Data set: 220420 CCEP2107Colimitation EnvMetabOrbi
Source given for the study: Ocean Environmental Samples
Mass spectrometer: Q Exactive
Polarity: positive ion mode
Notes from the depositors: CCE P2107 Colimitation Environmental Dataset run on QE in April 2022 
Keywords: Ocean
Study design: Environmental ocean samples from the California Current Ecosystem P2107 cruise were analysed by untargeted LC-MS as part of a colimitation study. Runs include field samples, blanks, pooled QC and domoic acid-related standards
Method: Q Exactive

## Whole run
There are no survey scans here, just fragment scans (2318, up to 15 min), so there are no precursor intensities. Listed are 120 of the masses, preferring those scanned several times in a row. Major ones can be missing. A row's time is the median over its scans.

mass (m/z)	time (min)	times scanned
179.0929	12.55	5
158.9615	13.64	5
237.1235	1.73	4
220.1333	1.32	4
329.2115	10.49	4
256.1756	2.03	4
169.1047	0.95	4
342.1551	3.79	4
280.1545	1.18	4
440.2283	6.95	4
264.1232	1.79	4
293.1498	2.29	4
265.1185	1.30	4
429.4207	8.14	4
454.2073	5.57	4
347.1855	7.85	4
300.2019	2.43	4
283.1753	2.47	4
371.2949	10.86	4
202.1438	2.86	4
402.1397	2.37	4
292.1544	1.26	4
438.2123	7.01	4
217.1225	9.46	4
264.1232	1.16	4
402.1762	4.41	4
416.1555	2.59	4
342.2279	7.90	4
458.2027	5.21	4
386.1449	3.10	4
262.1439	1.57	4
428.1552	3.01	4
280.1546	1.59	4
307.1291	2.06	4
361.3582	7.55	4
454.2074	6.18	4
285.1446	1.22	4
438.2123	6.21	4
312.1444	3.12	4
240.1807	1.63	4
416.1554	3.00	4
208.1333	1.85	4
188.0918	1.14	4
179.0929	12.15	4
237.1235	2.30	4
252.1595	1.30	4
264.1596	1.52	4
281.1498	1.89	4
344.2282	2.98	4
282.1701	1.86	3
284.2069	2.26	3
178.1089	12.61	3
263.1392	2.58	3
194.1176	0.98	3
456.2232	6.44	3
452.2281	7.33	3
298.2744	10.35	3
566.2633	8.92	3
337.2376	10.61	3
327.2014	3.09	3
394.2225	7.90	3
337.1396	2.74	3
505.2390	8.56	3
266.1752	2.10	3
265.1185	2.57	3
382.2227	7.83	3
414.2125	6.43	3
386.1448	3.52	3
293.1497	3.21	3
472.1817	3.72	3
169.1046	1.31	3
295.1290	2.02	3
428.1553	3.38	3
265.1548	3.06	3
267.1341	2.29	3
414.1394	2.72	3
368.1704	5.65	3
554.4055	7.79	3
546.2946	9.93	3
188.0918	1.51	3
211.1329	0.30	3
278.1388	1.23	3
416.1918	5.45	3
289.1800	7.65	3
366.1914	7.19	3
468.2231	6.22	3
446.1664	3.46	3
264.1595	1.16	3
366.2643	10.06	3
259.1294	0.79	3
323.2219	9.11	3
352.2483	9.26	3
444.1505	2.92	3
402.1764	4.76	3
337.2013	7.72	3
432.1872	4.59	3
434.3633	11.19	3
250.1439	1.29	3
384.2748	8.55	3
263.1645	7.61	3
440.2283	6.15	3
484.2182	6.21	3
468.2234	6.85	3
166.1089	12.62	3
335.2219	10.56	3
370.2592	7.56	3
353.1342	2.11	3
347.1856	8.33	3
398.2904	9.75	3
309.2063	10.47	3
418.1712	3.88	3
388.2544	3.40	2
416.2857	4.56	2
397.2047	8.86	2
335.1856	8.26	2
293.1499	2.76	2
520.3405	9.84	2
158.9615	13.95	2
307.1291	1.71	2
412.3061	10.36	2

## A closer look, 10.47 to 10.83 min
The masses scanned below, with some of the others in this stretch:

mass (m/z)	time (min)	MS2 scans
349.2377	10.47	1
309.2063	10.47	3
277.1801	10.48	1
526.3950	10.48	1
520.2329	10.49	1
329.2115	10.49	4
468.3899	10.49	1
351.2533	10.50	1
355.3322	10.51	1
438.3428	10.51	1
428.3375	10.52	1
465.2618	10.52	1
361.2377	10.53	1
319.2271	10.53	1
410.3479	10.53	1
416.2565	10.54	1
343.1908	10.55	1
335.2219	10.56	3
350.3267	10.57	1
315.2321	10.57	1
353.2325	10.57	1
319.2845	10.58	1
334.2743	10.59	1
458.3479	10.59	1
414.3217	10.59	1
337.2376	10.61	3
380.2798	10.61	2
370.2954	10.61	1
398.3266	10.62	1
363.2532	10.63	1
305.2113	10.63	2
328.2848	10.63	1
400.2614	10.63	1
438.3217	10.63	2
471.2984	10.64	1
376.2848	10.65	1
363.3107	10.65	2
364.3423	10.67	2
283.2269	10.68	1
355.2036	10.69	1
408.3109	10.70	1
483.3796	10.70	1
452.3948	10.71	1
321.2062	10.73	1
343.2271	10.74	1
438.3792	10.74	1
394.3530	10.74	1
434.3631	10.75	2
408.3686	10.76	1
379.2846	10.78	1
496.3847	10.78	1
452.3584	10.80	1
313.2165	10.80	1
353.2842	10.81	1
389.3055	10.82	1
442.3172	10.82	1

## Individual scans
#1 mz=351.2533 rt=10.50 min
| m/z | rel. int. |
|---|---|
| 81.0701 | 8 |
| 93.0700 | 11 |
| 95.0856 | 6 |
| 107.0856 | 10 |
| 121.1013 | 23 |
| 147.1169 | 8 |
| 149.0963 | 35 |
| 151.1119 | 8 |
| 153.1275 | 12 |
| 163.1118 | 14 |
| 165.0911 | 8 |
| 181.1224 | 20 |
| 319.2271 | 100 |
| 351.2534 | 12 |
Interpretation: Composition C21H35O4+; not identified further. Estimated probability 1.00.
Peak formulas, by exact mass: 351.2534 C21H35O4+ (precursor) | 319.2271 C20H31O3+ (CH4O lost) | 181.1224 C11H17O2+ | 165.0911 C10H13O2+ | 163.1118 C11H15O+ | 153.1275 C10H17O+ | 151.1119 C10H15O+ | 149.0963 C10H13O+ | 147.1169 C11H15+ | 121.1013 C9H13+ | 107.0856 C8H11+ | 95.0856 C7H11+ | 93.0700 C7H9+ | 81.0701 C6H9+

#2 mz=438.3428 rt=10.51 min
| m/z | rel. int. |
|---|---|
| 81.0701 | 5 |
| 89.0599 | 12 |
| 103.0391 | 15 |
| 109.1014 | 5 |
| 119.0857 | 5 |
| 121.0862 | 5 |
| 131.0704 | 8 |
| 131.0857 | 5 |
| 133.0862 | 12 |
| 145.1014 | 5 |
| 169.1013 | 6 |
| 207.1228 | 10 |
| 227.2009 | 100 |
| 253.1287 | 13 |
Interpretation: [M+NH4]+ of C22H44O7; a weak lead is CCCCCCCCCCCC(=O)OCCOCCOCCOCCOCCO or something close to it. Estimated probability 0.51.
Peak formulas, by exact mass: 253.1287 C10H21O7+ | 227.2009 C14H27O2+ | 207.1228 C9H19O5+ | 169.1013 C13H13+ | 133.0862 C6H13O3+ | 131.0857 C10H11+ | 131.0704 C6H11O3+ | 121.0862 C5H13O3+ | 119.0857 C9H11+ | 109.1014 C8H13+ | 103.0391 C4H7O3+ | 89.0599 C4H9O2+ | 81.0701 C6H9+
Possible structures for C22H44O7 [M+NH4]+ (probability): CCCCCCCCCCCC(=O)OCCOCCOCCOCCOCCO (16%) | not listed (84%)

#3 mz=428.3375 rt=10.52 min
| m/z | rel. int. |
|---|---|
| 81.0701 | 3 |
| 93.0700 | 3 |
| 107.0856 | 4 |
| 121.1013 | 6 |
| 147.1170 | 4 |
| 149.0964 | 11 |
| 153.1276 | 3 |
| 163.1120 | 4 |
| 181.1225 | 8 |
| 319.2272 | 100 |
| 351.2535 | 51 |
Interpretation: Best ion formula, uncertain: C24H46NO5+. The call may need more than this one scan. Some main peaks are unassigned, so the spectrum may be mixed.

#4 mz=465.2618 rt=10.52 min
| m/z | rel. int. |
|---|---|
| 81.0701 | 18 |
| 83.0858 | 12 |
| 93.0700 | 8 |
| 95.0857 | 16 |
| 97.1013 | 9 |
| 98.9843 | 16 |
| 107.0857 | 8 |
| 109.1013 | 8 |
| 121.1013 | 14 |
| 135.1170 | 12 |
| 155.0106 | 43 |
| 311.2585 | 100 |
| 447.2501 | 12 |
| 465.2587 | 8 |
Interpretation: Best ion formula, uncertain: C22H42O8P+. Estimated probability 0.81.
Peak formulas, by exact mass: 465.2587 C22H42O8P+ (precursor) | 447.2501 C22H40O7P+ (H2O lost) | 311.2585 C19H35O3+ | 155.0106 C3H8O5P+ | 135.1170 C10H15+ | 121.1013 C9H13+ | 109.1013 C8H13+ | 107.0857 C8H11+ | 98.9843 H4O4P+ | 97.1013 C7H13+ | 95.0857 C7H11+ | 93.0700 C7H9+ | 83.0858 C6H11+ | 81.0701 C6H9+

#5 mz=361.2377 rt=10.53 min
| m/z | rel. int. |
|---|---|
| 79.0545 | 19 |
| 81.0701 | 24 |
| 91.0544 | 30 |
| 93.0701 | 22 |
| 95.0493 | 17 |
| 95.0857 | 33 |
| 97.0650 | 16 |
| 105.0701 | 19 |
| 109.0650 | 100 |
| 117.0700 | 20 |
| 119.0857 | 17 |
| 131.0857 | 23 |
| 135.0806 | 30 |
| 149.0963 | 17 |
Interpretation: Composition C22H33O4+; not identified further. Estimated probability 1.00.
Peak formulas, by exact mass: 149.0963 C10H13O+ | 135.0806 C9H11O+ | 131.0857 C10H11+ | 119.0857 C9H11+ | 117.0700 C9H9+ | 109.0650 C7H9O+ | 105.0701 C8H9+ | 97.0650 C6H9O+ | 95.0857 C7H11+ | 95.0493 C6H7O+ | 93.0701 C7H9+ | 91.0544 C7H7+ | 81.0701 C6H9+ | 79.0545 C6H7+

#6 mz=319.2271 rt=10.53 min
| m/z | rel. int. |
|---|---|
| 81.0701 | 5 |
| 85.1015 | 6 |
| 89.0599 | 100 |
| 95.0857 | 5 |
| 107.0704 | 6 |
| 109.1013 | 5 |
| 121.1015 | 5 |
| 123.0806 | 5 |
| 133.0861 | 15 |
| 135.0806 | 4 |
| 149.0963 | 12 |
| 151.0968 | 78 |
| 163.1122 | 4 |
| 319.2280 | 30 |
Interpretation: Composition C20H31O3+; not identified further. Estimated probability 1.00.
Peak formulas, by exact mass: 319.2280 C20H31O3+ (precursor) | 163.1122 C11H15O+ | 149.0963 C10H13O+ | 135.0806 C9H11O+ | 123.0806 C8H11O+ | 121.1015 C9H13+ | 109.1013 C8H13+ | 107.0704 C4H11O3+ | 95.0857 C7H11+ | 85.1015 C6H13+ | 81.0701 C6H9+

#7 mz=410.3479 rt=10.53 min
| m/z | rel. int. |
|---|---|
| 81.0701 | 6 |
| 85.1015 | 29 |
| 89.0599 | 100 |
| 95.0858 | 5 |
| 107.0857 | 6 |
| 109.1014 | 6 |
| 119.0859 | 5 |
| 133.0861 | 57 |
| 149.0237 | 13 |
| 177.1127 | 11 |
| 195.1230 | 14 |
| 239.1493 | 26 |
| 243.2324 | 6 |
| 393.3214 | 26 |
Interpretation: [M+NH4]+ of C21H44O6; a weak lead is 2-[2-[2-[2-(2-undecoxyethoxy)ethoxy]ethoxy]ethoxy]ethanol, CCCCCCCCCCCOCCOCCOCCOCCOCCO or something close to it. Estimated probability 0.51. Class: Organooxygen compounds.
Peak formulas, by exact mass: 393.3214 C21H45O6+ (NH3 lost) | 239.1493 C10H23O6+ | 195.1230 C8H19O5+ | 119.0859 C9H11+ | 109.1014 C8H13+ | 107.0857 C8H11+ | 95.0858 C7H11+ | 85.1015 C6H13+ | 81.0701 C6H9+
Possible structures for C21H44O6 [M+NH4]+ (probability): 2-[2-[2-[2-(2-undecoxyethoxy)ethoxy]ethoxy]ethoxy]ethanol, CCCCCCCCCCCOCCOCCOCCOCCOCCO (41%) | not listed (59%)

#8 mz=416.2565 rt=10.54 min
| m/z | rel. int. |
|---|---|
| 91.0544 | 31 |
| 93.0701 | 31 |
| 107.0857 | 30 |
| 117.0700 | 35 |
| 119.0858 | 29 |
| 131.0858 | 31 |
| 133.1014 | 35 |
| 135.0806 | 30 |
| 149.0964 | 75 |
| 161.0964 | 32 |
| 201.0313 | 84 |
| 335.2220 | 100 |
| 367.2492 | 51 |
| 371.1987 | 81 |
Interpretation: Losses from the precursor: C2H7N to 371.1987. Low-mass fragments fit 149.0964 C10H13O+, 135.0806 C9H11O+, 133.1014 C10H13+, 131.0858 C10H11+, 119.0858 C9H11+, 117.0700 C9H9+, 107.0857 C8H11+, 93.0701 C7H9+, 91.0544 C7H7+. Commonly read as 91.0544 (benzyl or tropylium), though other structures fit. Ranked ion formulas (unconfirmed): C21H39NO5P+, score 0.27.

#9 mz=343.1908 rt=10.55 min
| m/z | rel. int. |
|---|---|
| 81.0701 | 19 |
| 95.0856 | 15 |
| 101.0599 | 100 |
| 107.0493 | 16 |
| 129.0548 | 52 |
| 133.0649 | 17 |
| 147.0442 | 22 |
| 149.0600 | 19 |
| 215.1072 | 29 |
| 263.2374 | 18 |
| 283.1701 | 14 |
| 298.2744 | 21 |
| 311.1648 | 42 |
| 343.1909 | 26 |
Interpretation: Composition C21H27O4+; not identified further. May be an in-source fragment. Estimated probability 0.99.
Peak formulas, by exact mass: 343.1909 C21H27O4+ (precursor) | 311.1648 C20H23O3+ (CH4O lost) | 283.1701 C19H23O2+ (C2H4O2 lost) | 215.1072 C14H15O2+ | 149.0600 C9H9O2+ | 147.0442 C9H7O2+ | 133.0649 C9H9O+ | 129.0548 C6H9O3+ | 107.0493 C7H7O+ | 101.0599 C5H9O2+ | 95.0856 C7H11+ | 81.0701 C6H9+

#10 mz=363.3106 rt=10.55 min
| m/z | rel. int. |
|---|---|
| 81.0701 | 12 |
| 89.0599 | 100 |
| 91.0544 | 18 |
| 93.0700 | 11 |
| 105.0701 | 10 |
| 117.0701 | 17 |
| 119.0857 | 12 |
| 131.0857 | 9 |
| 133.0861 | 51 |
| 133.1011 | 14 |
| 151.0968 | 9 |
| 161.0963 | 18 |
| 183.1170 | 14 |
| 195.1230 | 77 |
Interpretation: [M+H]+ of C20H42O5; probably 3,6,9,12-Tetraoxatetracosan-1-ol, CCCCCCCCCCCCOCCOCCOCCOCCO or a near isomer. Estimated probability 0.76. Class: Organooxygen compounds.
Peak formulas, by exact mass: 195.1230 C8H19O5+ | 151.0968 C6H15O4+ | 133.1011 C10H13+ | 131.0857 C10H11+ | 119.0857 C9H11+ | 117.0701 C9H9+ | 105.0701 C8H9+ | 93.0700 C7H9+ | 91.0544 C7H7+ | 81.0701 C6H9+
Possible structures for C20H42O5 [M+H]+ (probability): 3,6,9,12-Tetraoxatetracosan-1-ol, CCCCCCCCCCCCOCCOCCOCCOCCO (22%) | not listed (78%)

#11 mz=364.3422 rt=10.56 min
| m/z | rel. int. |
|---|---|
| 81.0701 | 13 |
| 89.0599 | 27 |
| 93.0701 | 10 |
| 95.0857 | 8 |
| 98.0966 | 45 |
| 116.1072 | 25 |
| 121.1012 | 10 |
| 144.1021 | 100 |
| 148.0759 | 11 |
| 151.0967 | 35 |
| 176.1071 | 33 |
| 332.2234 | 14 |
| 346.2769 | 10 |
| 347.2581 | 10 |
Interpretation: Best ion formula, uncertain: C20H46NO4+. This scan alone may not settle the call. Estimated probability 0.72.
Peak formulas, by exact mass: 151.0967 C6H15O4+ | 121.1012 C9H13+ | 95.0857 C7H11+ | 93.0701 C7H9+ | 81.0701 C6H9+

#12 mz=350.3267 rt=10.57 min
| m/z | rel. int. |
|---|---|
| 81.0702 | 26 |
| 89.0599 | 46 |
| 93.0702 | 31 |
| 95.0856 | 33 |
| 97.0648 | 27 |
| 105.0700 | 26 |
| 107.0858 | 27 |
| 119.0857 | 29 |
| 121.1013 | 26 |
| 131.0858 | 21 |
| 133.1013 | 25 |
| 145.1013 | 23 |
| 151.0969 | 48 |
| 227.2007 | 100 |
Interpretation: C19H44NO4+; most likely C19H40O4 as [M+NH4]+. No structure assigned. Estimated probability 0.78.
Peak formulas, by exact mass: 151.0969 C6H15O4+ | 133.1013 C10H13+ | 121.1013 C9H13+ | 119.0857 C9H11+ | 107.0858 C8H11+ | 105.0700 C8H9+ | 97.0648 C6H9O+ | 95.0856 C7H11+ | 93.0702 C7H9+ | 81.0702 C6H9+

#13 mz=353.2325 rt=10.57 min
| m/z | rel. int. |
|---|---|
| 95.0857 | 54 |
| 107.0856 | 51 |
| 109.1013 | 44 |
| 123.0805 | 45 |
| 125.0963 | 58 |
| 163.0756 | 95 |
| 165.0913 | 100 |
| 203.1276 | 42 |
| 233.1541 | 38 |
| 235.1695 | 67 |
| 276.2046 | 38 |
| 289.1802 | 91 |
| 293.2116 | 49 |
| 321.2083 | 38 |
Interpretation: C20H33O5+; most likely C20H32O5 as [M+H]+. No structure assigned. Estimated probability 0.91. Class: Fatty Acyls.
Peak formulas, by exact mass: 293.2116 C18H29O3+ (C2H4O2 lost) | 289.1802 C18H25O3+ | 235.1695 C15H23O2+ | 233.1541 C15H21O2+ | 203.1276 C10H19O4+ | 165.0913 C10H13O2+ | 163.0756 C10H11O2+ | 125.0963 C8H13O+ | 123.0805 C8H11O+ | 109.1013 C8H13+ | 107.0856 C8H11+ | 95.0857 C7H11+

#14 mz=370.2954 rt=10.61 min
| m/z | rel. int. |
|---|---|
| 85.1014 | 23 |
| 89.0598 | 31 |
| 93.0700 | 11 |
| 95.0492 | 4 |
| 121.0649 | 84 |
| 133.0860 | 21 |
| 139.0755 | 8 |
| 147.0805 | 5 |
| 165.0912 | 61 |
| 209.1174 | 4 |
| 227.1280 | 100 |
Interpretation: C21H40NO4+; most likely C21H36O4 as [M+NH4]+. No structure assigned. Estimated probability 0.99. Class: Phenol ethers.
Peak formulas, by exact mass: 227.1280 C12H19O4+ | 165.0912 C10H13O2+ | 147.0805 C10H11O+ | 139.0755 C8H11O2+ | 121.0649 C8H9O+ | 95.0492 C6H7O+ | 93.0700 C7H9+ | 85.1014 C6H13+
Possible structures for C21H36O4 [M+NH4]+ (probability): CCCCCCC(C)(C)c1ccc(OCCOCCOCCO)cc1 (29%) | not listed (71%)

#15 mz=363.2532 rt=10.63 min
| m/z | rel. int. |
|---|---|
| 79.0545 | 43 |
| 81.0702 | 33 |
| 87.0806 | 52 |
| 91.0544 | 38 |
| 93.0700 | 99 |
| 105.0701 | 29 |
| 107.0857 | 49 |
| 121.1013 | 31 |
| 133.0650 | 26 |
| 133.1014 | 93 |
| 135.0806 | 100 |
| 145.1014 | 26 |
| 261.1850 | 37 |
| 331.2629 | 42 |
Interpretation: Composition C22H35O4+; not identified further. Estimated probability 1.00.
Peak formulas, by exact mass: 261.1850 C17H25O2+ | 135.0806 C9H11O+ | 133.1014 C10H13+ | 133.0650 C9H9O+ | 121.1013 C9H13+ | 107.0857 C8H11+ | 105.0701 C8H9+ | 93.0700 C7H9+ | 91.0544 C7H7+ | 87.0806 C5H11O+ | 81.0702 C6H9+ | 79.0545 C6H7+

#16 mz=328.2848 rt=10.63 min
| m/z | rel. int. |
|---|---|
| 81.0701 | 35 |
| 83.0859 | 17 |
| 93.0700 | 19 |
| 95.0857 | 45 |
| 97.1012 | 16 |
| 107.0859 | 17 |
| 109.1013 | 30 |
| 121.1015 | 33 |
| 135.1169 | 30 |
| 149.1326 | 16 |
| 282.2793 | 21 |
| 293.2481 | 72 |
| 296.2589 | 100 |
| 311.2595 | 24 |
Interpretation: C19H38NO3+; most likely C19H37NO3 as [M+H]+. No structure assigned. Estimated probability 0.76.
Peak formulas, by exact mass: 296.2589 C18H34NO2+ (CH4O lost) | 293.2481 C19H33O2+ (H2O + NH3 lost) | 282.2793 C18H36NO+ (CH2O2 lost) | 149.1326 C11H17+ | 135.1169 C10H15+ | 121.1015 C9H13+ | 109.1013 C8H13+ | 107.0859 C8H11+ | 97.1012 C7H13+ | 95.0857 C7H11+ | 93.0700 C7H9+ | 83.0859 C6H11+ | 81.0701 C6H9+

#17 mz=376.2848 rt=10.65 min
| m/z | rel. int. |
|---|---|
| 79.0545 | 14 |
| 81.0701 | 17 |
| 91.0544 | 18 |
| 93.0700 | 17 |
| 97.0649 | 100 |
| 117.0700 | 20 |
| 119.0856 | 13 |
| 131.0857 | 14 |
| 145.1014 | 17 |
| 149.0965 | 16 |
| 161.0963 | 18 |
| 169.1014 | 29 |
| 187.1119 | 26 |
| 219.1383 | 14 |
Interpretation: Composition C23H38NO3+; not identified further. Estimated probability 0.99.
Peak formulas, by exact mass: 219.1383 C14H19O2+ | 187.1119 C13H15O+ | 169.1014 C13H13+ | 161.0963 C11H13O+ | 149.0965 C10H13O+ | 131.0857 C10H11+ | 119.0856 C9H11+ | 117.0700 C9H9+ | 97.0649 C6H9O+ | 93.0700 C7H9+ | 91.0544 C7H7+ | 81.0701 C6H9+ | 79.0545 C6H7+

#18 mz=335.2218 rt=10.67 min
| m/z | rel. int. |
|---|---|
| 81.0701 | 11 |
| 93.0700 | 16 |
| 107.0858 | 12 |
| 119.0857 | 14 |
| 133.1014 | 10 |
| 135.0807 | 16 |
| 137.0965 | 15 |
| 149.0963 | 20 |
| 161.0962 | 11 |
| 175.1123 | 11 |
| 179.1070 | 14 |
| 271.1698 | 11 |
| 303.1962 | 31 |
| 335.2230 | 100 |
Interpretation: Composition C20H31O4+; not identified further. Estimated probability 1.00.
Peak formulas, by exact mass: 335.2230 C20H31O4+ (precursor) | 303.1962 C19H27O3+ (CH4O lost) | 271.1698 C18H23O2+ | 179.1070 C11H15O2+ | 175.1123 C12H15O+ | 161.0962 C11H13O+ | 149.0963 C10H13O+ | 137.0965 C9H13O+ | 135.0807 C9H11O+ | 133.1014 C10H13+ | 119.0857 C9H11+ | 107.0858 C8H11+ | 93.0700 C7H9+ | 81.0701 C6H9+

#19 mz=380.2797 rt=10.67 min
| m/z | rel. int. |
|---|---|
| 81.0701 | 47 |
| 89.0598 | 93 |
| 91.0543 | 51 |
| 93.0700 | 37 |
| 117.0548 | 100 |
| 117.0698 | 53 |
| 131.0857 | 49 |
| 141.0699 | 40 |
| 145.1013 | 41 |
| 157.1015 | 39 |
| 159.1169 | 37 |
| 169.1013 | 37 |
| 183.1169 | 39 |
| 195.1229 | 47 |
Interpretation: C22H38NO4+; most likely C22H34O4 as [M+NH4]+. No structure assigned. Estimated probability 0.87.
Peak formulas, by exact mass: 183.1169 C14H15+ | 169.1013 C13H13+ | 159.1169 C12H15+ | 157.1015 C12H13+ | 141.0699 C11H9+ | 131.0857 C10H11+ | 117.0698 C9H9+ | 117.0548 C5H9O3+ | 93.0700 C7H9+ | 91.0543 C7H7+ | 81.0701 C6H9+
Possible structures for C22H34O4 [M+NH4]+ (probability): dimethyl (5Z,8Z,11Z,14Z)-icosa-5,8,11,14-tetraenedioate, COC(=O)CCCC=CCC=CCC=CCC=CCCCCC(=O)OC (12%) | not listed (88%)

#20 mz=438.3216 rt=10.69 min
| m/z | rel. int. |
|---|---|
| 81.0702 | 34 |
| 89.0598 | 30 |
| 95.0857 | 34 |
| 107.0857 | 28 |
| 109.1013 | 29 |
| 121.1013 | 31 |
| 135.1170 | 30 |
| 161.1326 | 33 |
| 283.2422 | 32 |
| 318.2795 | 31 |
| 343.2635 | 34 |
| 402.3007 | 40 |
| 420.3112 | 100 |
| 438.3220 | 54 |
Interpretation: Composition C25H44NO5+; not identified further. Estimated probability 0.99.
Peak formulas, by exact mass: 438.3220 C25H44NO5+ (precursor) | 420.3112 C25H42NO4+ (H2O lost) | 402.3007 C25H40NO3+ (2 H2O lost) | 343.2635 C23H35O2+ | 318.2795 C21H36NO+ | 161.1326 C12H17+ | 135.1170 C10H15+ | 121.1013 C9H13+ | 109.1013 C8H13+ | 107.0857 C8H11+ | 95.0857 C7H11+ | 81.0702 C6H9+

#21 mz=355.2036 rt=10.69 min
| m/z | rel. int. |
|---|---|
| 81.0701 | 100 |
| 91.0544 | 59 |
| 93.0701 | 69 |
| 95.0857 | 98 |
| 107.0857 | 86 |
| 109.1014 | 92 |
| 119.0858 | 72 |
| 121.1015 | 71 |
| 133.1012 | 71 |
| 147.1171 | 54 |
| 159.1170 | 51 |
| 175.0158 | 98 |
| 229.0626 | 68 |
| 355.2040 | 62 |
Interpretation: C19H32O4P+; most likely C19H31O4P as [M+H]+. No structure assigned. Estimated probability 0.86. Class: Organic phosphoric acids and derivatives. This scan alone may not settle the call.
Peak formulas, by exact mass: 355.2040 C19H32O4P+ (precursor) | 229.0626 C10H14O4P+ | 175.0158 C6H8O4P+ | 159.1170 C12H15+ | 147.1171 C11H15+ | 133.1012 C10H13+ | 121.1015 C9H13+ | 119.0858 C9H11+ | 109.1014 C8H13+ | 107.0857 C8H11+ | 95.0857 C7H11+ | 93.0701 C7H9+ | 91.0544 C7H7+ | 81.0701 C6H9+

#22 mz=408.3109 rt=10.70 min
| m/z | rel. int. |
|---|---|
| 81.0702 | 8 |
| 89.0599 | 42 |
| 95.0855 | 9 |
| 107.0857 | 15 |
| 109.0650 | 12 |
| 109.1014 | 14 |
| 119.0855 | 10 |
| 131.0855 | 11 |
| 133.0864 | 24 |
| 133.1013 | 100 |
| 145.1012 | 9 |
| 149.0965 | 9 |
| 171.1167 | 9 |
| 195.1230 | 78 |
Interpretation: C24H42NO4+; most likely C24H38O4 as [M+NH4]+. No structure assigned. Estimated probability 0.92.
Peak formulas, by exact mass: 171.1167 C13H15+ | 149.0965 C10H13O+ | 133.1013 C10H13+ | 131.0855 C10H11+ | 119.0855 C9H11+ | 109.1014 C8H13+ | 109.0650 C7H9O+ | 107.0857 C8H11+ | 95.0855 C7H11+ | 81.0702 C6H9+

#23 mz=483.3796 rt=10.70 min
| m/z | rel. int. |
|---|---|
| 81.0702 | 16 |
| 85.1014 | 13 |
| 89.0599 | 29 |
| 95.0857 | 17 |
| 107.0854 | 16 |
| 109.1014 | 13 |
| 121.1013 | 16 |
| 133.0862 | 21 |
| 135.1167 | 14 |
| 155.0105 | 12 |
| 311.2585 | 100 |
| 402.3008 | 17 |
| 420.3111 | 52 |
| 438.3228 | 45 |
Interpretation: Losses from the precursor: C2H7N to 438.3228. Low-mass fragments fit 135.1167 C10H15+, 133.0862 C6H13O3+, 121.1013 C9H13+, 109.1014 C8H13+, 107.0854 C8H11+, 95.0857 C7H11+, 89.0599 C4H9O2+, 85.1014 C6H13+, 81.0702 C6H9+. Commonly read as 133.0862 (polyethylene glycol unit), 89.0599 (polyethylene glycol unit), though other structures fit.

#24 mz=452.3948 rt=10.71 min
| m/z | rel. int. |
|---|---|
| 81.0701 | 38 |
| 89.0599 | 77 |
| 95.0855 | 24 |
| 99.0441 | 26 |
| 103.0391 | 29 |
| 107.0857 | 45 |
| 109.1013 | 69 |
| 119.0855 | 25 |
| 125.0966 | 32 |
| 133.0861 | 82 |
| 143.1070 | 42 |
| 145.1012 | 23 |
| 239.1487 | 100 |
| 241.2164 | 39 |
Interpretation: Best ion formula, uncertain: C24H54NO6+. Estimated probability 0.57.
Peak formulas, by exact mass: 241.2164 C15H29O2+ | 239.1487 C10H23O6+ | 143.1070 C8H15O2+ | 125.0966 C8H13O+ | 119.0855 C9H11+ | 109.1013 C8H13+ | 107.0857 C8H11+ | 103.0391 C4H7O3+ | 99.0441 C5H7O2+ | 95.0855 C7H11+ | 81.0701 C6H9+
Possible structures for C24H50O6 [M+NH4]+ (probability): CCCCCCCCCCCCCCOCCOCCOCCOCCOCCO (29%) | not listed (71%)

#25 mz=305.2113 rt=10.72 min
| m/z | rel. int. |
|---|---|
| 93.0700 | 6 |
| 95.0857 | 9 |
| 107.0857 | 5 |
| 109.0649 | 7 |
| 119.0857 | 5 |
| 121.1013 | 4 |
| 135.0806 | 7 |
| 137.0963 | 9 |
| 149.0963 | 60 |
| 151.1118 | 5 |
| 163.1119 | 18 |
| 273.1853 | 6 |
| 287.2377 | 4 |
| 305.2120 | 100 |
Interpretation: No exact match. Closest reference: FA 18:3;O ([M+H-H2O]+ 277.2162), shifted by +27.9949 (+CO). That gives C19H29O3+. The scaffold is a hypothesis.
Peak formulas, by exact mass: 305.2120 C19H29O3+ (precursor) | 163.1119 C11H15O+ | 151.1118 C10H15O+ | 149.0963 C10H13O+ | 137.0963 C9H13O+ | 135.0806 C9H11O+ | 121.1013 C9H13+ | 119.0857 C9H11+ | 109.0649 C7H9O+ | 107.0857 C8H11+ | 95.0857 C7H11+ | 93.0700 C7H9+

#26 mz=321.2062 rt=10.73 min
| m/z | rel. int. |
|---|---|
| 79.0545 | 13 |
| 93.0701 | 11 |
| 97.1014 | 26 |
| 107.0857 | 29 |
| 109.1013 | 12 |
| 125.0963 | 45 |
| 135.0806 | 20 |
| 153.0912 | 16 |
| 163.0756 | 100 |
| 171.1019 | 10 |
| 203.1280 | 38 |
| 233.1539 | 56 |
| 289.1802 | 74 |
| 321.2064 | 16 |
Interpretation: C19H29O4+; most likely C19H28O4 as [M+H]+. No structure assigned. Estimated probability 0.98.
Peak formulas, by exact mass: 321.2064 C19H29O4+ (precursor) | 289.1802 C18H25O3+ (CH4O lost) | 233.1539 C15H21O2+ (C4H8O2 lost) | 203.1280 C10H19O4+ | 171.1019 C9H15O3+ | 163.0756 C10H11O2+ | 153.0912 C9H13O2+ | 135.0806 C9H11O+ | 125.0963 C8H13O+ | 109.1013 C8H13+ | 107.0857 C8H11+ | 97.1014 C7H13+ | 93.0701 C7H9+ | 79.0545 C6H7+

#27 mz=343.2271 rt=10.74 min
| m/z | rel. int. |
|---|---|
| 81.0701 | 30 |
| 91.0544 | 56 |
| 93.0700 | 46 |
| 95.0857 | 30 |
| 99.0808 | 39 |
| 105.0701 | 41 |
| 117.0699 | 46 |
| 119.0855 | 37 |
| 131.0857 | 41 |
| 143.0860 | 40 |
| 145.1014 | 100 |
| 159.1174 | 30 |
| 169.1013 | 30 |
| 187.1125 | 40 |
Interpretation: Composition C22H31O3+; not identified further. Estimated probability 1.00.
Peak formulas, by exact mass: 187.1125 C13H15O+ | 169.1013 C13H13+ | 159.1174 C12H15+ | 143.0860 C11H11+ | 131.0857 C10H11+ | 119.0855 C9H11+ | 117.0699 C9H9+ | 105.0701 C8H9+ | 99.0808 C6H11O+ | 95.0857 C7H11+ | 93.0700 C7H9+ | 91.0544 C7H7+ | 81.0701 C6H9+

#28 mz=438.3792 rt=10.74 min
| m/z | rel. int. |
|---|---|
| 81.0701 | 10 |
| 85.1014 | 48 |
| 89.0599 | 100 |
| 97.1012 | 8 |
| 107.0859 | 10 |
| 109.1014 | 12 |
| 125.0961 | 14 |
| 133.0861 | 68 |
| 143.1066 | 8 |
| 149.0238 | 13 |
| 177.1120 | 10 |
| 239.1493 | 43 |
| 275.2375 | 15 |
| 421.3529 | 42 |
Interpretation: C23H52NO6+; most likely C23H48O6 as [M+NH4]+. No structure assigned. Estimated probability 0.92. Class: Organooxygen compounds.
Peak formulas, by exact mass: 421.3529 C23H49O6+ (NH3 lost) | 239.1493 C10H23O6+ | 143.1066 C8H15O2+ | 125.0961 C8H13O+ | 109.1014 C8H13+ | 107.0859 C8H11+ | 97.1012 C7H13+ | 85.1014 C6H13+ | 81.0701 C6H9+

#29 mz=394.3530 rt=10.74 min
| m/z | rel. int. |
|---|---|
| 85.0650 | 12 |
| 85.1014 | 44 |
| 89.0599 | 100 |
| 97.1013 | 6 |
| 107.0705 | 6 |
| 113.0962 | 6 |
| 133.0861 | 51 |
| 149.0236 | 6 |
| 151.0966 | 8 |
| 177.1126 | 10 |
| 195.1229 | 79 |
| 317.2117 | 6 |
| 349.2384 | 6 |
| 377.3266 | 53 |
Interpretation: C21H48NO5+; most likely C21H44O5 as [M+NH4]+. No structure assigned. Estimated probability 0.95. Class: Organooxygen compounds.
Peak formulas, by exact mass: 377.3266 C21H45O5+ (NH3 lost) | 195.1229 C8H19O5+ | 151.0966 C6H15O4+ | 113.0962 C7H13O+ | 107.0705 C4H11O3+ | 97.1013 C7H13+ | 85.1014 C6H13+ | 85.0650 C5H9O+
Possible structures for C21H44O5 [M+NH4]+ (probability): 2-[2-[2-(2-tridecoxyethoxy)ethoxy]ethoxy]ethanol, CCCCCCCCCCCCCOCCOCCOCCOCCO (39%) | 2-[2-[2-[2-(11-methyldodecoxy)ethoxy]ethoxy]ethoxy]ethanol, CC(C)CCCCCCCCCCOCCOCCOCCOCCO (11%) | CCCCCCCCCC(C)CCOCCOCCOCCOCCO (in silico) (3%) | not listed (47%)

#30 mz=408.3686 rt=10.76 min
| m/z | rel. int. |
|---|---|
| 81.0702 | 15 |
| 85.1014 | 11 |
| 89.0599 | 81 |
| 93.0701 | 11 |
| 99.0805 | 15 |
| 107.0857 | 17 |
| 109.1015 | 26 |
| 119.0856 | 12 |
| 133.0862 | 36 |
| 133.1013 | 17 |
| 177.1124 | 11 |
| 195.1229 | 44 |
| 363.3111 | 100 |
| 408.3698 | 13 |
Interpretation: [M+NH4]+ of C22H46O5; a weak lead is 2-[2-[2-(2-tetradecoxyethoxy)ethoxy]ethoxy]ethanol, CCCCCCCCCCCCCCOCCOCCOCCOCCO or something close to it. Estimated probability 0.50.
Peak formulas, by exact mass: 408.3698 C22H50NO5+ (precursor) | 363.3111 C20H43O5+ (C2H7N lost) | 195.1229 C8H19O5+ | 133.1013 C10H13+ | 119.0856 C9H11+ | 109.1015 C8H13+ | 107.0857 C8H11+ | 99.0805 C6H11O+ | 93.0701 C7H9+ | 85.1014 C6H13+ | 81.0702 C6H9+
Possible structures for C22H46O5 [M+NH4]+ (probability): 2-[2-[2-(2-tetradecoxyethoxy)ethoxy]ethoxy]ethanol, CCCCCCCCCCCCCCOCCOCCOCCOCCO (33%) | not listed (67%)

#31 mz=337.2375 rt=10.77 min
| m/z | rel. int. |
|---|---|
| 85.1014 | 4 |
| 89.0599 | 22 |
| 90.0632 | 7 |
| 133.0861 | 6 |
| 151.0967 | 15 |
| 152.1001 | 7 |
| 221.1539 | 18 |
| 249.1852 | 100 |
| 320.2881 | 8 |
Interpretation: C20H33O4+; most likely C20H32O4 as [M+H]+. No structure assigned. Estimated probability 0.94.
Peak formulas, by exact mass: 249.1852 C16H25O2+ (C4H8O2 lost) | 221.1539 C14H21O2+ | 151.0967 C6H15O4+ | 85.1014 C6H13+

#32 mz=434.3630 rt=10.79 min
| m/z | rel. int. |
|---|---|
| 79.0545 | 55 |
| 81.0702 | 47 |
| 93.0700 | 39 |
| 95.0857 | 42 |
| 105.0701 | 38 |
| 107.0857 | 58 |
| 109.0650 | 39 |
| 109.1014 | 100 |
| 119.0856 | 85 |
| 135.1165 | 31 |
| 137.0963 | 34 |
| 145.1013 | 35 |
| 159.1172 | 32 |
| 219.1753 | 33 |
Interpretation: C27H48NO3+; most likely C27H44O3 as [M+NH4]+. No structure assigned. Estimated probability 0.78.
Peak formulas, by exact mass: 219.1753 C15H23O+ | 159.1172 C12H15+ | 137.0963 C9H13O+ | 135.1165 C10H15+ | 119.0856 C9H11+ | 109.1014 C8H13+ | 109.0650 C7H9O+ | 107.0857 C8H11+ | 105.0701 C8H9+ | 95.0857 C7H11+ | 93.0700 C7H9+ | 81.0702 C6H9+ | 79.0545 C6H7+

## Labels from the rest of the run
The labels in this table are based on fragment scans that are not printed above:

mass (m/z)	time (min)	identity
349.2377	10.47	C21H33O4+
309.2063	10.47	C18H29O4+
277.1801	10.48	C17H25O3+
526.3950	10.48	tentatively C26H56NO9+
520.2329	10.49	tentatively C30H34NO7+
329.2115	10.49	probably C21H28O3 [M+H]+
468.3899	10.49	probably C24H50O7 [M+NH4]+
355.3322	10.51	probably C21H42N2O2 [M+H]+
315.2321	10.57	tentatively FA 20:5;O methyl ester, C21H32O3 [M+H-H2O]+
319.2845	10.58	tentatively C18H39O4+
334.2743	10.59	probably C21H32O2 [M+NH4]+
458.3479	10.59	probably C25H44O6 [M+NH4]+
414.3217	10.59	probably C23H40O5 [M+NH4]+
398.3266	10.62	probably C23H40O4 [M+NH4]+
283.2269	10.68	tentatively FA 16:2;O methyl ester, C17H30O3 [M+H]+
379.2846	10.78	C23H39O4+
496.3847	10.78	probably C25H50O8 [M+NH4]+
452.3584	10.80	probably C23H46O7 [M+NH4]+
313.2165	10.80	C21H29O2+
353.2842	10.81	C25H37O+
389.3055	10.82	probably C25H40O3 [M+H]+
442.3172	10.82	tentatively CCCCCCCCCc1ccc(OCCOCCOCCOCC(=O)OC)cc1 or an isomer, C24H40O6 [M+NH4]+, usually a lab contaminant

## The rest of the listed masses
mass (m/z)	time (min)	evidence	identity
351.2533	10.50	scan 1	C21H35O4+
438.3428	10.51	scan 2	tentatively CCCCCCCCCCCC(=O)OCCOCCOCCOCCOCCO or an isomer, C22H44O7 [M+NH4]+, usually a lab contaminant
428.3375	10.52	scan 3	tentatively C24H46NO5+ (the spectrum may be mixed)
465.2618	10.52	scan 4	tentatively C22H42O8P+
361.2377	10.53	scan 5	C22H33O4+
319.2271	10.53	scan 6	C20H31O3+
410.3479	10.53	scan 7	tentatively 2-[2-[2-[2-(2-undecoxyethoxy)ethoxy]ethoxy]ethoxy]ethanol or an isomer, C21H44O6 [M+NH4]+, usually a lab contaminant
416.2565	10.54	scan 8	unknown
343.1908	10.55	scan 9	C21H27O4+
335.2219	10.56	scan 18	C20H31O4+
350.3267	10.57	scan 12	probably C19H40O4 [M+NH4]+
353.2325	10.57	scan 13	probably C20H32O5 [M+H]+
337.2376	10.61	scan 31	probably C20H32O4 [M+H]+
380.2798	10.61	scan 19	probably C22H34O4 [M+NH4]+
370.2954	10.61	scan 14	probably C21H36O4 [M+NH4]+
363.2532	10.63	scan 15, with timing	probably [M+H]+ of the molecule that gives 380.2798 (C22H34O4)
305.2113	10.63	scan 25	C19H29O3+
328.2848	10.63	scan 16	probably C19H37NO3 [M+H]+
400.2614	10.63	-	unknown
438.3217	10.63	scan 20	C25H44NO5+
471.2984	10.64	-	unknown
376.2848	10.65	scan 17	C23H38NO3+
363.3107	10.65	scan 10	likely 3,6,9,12-Tetraoxatetracosan-1-ol or an isomer, C20H42O5 [M+H]+, usually a lab contaminant
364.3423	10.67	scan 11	tentatively C20H46NO4+
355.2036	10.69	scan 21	probably C19H31O4P [M+H]+
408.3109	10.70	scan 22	probably C24H38O4 [M+NH4]+
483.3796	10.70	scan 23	unknown
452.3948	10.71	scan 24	tentatively C24H54NO6+
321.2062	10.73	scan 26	probably C19H28O4 [M+H]+
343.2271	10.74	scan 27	C22H31O3+
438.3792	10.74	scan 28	probably C23H48O6 [M+NH4]+
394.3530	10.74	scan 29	probably C21H44O5 [M+NH4]+
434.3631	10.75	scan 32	probably C27H44O3 [M+NH4]+
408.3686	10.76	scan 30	tentatively 2-[2-[2-(2-tetradecoxyethoxy)ethoxy]ethoxy]ethanol or an isomer, C22H46O5 [M+NH4]+, usually a lab contaminant

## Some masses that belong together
- At 10.61 min, 2 masses probably come from one molecule, C22H34O4: 380.2798 [M+NH4]+ and 363.2532 [M+H]+.